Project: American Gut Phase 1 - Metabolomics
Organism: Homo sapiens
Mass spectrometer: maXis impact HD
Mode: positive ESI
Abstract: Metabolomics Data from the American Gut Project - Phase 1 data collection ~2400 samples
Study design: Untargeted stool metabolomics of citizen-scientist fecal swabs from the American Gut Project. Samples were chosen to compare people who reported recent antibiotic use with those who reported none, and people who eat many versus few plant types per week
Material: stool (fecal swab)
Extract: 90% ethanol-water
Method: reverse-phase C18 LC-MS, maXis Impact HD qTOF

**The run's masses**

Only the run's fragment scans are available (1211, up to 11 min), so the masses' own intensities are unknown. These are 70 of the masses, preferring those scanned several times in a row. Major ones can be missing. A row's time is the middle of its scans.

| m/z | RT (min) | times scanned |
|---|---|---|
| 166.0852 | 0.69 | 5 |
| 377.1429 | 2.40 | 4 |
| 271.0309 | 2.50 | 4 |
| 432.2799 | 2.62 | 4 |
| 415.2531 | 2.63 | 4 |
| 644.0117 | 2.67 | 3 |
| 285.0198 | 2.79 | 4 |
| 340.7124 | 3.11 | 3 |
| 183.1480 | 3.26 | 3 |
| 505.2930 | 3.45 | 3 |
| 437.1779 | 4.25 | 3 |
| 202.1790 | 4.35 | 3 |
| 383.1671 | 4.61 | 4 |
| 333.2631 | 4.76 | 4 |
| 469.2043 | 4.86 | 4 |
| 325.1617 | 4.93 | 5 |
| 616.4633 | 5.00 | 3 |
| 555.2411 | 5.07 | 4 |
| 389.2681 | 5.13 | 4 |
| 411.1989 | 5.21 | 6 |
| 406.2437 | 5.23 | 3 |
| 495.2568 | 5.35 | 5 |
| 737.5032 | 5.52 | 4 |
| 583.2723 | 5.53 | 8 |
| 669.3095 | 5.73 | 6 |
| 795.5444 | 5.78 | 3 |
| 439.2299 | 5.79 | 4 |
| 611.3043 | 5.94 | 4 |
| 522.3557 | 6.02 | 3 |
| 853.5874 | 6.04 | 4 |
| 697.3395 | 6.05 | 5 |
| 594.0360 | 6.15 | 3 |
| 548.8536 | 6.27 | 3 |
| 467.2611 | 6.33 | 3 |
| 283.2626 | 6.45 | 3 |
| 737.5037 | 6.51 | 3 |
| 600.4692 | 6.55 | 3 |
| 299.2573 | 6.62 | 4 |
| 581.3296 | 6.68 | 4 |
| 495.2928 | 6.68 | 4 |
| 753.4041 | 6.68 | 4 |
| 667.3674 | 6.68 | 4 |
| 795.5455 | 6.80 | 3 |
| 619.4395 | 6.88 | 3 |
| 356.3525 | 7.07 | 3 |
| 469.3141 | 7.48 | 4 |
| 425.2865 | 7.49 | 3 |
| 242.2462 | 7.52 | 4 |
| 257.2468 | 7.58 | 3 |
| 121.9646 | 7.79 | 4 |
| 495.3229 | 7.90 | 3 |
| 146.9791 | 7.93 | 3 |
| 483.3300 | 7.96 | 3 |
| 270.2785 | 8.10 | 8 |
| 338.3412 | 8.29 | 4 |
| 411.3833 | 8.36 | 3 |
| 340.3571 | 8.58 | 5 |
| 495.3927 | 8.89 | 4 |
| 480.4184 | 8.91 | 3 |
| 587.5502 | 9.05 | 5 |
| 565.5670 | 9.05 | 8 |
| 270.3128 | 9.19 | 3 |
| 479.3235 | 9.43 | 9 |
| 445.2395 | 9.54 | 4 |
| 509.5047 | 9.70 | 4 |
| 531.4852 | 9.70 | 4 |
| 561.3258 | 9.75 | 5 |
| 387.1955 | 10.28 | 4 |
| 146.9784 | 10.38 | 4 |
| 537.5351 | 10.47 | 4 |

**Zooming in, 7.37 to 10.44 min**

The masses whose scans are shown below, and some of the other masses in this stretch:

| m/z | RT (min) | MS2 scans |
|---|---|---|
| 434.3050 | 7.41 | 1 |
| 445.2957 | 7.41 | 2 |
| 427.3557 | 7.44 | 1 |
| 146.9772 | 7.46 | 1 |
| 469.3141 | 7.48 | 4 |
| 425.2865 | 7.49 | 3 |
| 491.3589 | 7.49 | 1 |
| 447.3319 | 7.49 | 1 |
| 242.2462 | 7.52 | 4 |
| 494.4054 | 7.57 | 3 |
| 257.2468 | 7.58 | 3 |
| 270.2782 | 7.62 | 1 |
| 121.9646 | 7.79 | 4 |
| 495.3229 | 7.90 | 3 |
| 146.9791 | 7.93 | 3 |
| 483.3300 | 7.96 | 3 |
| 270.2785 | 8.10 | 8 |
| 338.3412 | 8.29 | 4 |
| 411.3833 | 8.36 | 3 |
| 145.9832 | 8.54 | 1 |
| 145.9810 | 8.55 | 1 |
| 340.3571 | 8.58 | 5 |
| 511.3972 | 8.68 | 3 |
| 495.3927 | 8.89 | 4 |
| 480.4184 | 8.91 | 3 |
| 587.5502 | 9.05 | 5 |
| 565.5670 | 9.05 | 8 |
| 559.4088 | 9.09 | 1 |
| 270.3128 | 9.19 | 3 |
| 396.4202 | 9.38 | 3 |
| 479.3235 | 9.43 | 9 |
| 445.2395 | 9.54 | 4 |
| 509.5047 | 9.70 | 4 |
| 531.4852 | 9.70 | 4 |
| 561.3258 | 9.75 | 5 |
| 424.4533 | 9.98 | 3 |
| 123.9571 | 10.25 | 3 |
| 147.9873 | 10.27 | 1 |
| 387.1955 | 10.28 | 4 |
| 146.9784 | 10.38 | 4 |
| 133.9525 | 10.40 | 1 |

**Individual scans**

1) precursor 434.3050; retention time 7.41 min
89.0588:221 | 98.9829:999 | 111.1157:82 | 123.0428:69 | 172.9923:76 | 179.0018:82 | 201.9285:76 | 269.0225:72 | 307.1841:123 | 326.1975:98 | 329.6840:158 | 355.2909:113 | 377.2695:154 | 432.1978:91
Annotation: By mass alone: 111.1157 C8H15+, 89.0588 C4H9O2+. No confident formula. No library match.

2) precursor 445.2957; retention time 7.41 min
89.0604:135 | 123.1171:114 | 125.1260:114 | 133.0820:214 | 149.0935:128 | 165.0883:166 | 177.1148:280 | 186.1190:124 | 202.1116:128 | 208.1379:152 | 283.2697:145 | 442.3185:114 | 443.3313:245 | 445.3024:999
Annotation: By mass alone: 123.1171 C9H15+, 89.0604 C4H9O2+. No confident formula. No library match.

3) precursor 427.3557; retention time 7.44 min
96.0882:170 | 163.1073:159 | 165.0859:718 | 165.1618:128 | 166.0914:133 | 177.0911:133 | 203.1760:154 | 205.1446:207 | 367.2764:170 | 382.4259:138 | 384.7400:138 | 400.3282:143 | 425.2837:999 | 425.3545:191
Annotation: Composition C29H47O2+; not identified further. This scan alone may not settle the call.

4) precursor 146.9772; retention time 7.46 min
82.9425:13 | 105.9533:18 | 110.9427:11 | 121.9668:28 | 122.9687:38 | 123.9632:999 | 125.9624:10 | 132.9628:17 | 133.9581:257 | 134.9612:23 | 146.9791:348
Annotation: Likely inorganic or metal-containing ion. Estimated probability 0.80.

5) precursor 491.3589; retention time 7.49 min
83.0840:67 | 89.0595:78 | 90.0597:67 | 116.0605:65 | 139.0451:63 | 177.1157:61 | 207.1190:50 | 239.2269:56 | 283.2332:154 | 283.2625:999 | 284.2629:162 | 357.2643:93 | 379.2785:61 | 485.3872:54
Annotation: Tentatively CCCCCCCCCCCCCCCC(=O)OCCOCCOCCOCCOCC(=O)O or a related isomer (C26H50O8, [M+H]+). This scan alone may not settle the call. Estimated probability 0.67.
Annotated peaks: 89.0595 C4H9O2+; 283.2625 C18H35O2+; 357.2643 C20H37O5+ loss of C6H14O3

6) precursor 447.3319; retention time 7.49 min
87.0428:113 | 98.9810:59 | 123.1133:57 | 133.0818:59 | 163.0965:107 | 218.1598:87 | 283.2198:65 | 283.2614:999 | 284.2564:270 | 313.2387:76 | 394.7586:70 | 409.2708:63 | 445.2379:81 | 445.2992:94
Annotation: Ion formula probably C24H47O7+. Estimated probability 0.58.
Annotated peaks: 163.0965 C7H15O4+; 283.2614 C18H35O2+ loss of C6H12O5; 313.2387 C18H33O4+ loss of C6H14O3
Candidates, with the chance of each: CCCCCCCCCCCCCCCC(=O)OCCOCC(O)C1OCC(O)C1O as [M+H]+, p=0.06; 2-[2-[2-(2-hexadecanoyloxyethoxy)ethoxy]ethoxy]acetic acid, CCCCCCCCCCCCCCCC(=O)OCCOCCOCCOCC(=O)O as [M+H]+, p=0.04; CCCCCCC(O)CCCCCCCCCCC(=O)OCC(O)C(O)C(O)C(O)CO as [M+H-H2O]+, p=0.04; other, p=0.86

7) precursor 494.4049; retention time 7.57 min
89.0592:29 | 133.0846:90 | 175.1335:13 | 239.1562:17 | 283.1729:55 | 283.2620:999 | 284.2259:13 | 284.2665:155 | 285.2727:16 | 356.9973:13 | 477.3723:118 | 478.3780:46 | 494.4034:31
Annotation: Composition C26H56NO7+; not identified further. Some main peaks are unassigned, so the spectrum may be mixed.

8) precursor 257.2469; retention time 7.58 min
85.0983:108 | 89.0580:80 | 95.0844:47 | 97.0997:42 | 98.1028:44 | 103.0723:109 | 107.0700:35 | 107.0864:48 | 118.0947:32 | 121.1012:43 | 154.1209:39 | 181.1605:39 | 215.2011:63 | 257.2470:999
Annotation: C16H33O2+; most likely C16H32O2 as [M+H]+. No structure assigned.

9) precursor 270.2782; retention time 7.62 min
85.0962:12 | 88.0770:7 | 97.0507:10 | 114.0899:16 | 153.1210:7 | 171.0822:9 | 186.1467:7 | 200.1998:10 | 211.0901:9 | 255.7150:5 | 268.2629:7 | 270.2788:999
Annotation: Composition C17H36NO+; not identified further. This scan alone may not settle the call.

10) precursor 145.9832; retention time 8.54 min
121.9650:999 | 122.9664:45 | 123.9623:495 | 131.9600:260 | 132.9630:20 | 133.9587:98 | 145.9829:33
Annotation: Likely inorganic or metal-containing ion. Estimated probability 0.80.

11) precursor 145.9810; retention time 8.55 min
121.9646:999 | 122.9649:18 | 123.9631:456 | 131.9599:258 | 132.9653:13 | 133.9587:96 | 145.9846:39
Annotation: Likely inorganic or metal-containing ion. Estimated probability 0.80.

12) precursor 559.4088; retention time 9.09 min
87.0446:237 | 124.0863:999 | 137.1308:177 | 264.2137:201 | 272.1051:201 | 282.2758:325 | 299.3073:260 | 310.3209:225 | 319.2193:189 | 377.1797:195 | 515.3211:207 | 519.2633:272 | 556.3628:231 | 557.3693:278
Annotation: By mass alone: 124.0863 C6H10N3+, 87.0446 C4H7O2+. No confident formula. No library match.

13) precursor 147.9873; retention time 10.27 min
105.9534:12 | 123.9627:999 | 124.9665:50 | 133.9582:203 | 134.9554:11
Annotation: Likely inorganic or metal-containing ion. Estimated probability 0.80.

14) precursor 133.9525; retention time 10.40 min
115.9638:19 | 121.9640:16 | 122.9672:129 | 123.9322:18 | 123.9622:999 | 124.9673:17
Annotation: Likely inorganic or metal-containing ion. Estimated probability 0.80.

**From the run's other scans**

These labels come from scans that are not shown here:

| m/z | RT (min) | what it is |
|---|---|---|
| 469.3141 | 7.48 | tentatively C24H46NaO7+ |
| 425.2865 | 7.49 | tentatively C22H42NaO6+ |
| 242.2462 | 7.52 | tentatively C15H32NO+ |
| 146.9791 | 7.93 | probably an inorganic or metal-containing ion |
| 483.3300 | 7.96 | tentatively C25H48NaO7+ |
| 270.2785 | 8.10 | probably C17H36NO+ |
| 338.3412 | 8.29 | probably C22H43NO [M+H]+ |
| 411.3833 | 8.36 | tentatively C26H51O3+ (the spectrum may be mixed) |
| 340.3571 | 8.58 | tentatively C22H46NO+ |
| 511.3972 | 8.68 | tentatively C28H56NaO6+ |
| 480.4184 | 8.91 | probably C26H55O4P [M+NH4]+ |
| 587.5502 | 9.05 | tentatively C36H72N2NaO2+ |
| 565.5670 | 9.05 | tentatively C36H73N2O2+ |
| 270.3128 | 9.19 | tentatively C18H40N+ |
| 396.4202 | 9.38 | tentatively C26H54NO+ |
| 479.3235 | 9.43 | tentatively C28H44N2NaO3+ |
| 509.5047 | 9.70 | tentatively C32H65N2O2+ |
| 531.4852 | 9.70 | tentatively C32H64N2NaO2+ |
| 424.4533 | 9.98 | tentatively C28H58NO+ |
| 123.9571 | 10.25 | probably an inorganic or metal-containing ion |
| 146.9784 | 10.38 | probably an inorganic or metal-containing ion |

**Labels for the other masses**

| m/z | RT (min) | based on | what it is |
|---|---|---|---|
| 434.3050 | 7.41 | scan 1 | not assigned |
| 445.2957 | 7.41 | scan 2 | not assigned |
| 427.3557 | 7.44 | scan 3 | probably C29H47O2+ |
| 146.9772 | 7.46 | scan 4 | probably an inorganic or metal-containing ion |
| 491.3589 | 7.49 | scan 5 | tentatively CCCCCCCCCCCCCCCC(=O)OCCOCCOCCOCCOCC(=O)O or an isomer, C26H50O8 [M+H]+, usually a lab contaminant |
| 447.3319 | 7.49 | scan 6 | tentatively C24H47O7+ |
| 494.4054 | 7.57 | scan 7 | probably C26H56NO7+ (the spectrum may be mixed) |
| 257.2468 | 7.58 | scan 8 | probably C16H32O2 [M+H]+ |
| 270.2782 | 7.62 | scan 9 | probably C17H36NO+ |
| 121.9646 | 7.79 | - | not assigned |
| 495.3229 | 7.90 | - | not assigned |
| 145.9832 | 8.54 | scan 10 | probably an inorganic or metal-containing ion |
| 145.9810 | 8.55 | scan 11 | probably an inorganic or metal-containing ion |
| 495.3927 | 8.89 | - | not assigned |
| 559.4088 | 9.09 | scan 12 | not assigned |
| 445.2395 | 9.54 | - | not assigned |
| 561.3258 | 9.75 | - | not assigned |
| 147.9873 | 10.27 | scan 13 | probably an inorganic or metal-containing ion |
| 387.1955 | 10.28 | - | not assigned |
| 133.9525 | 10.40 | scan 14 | probably an inorganic or metal-containing ion |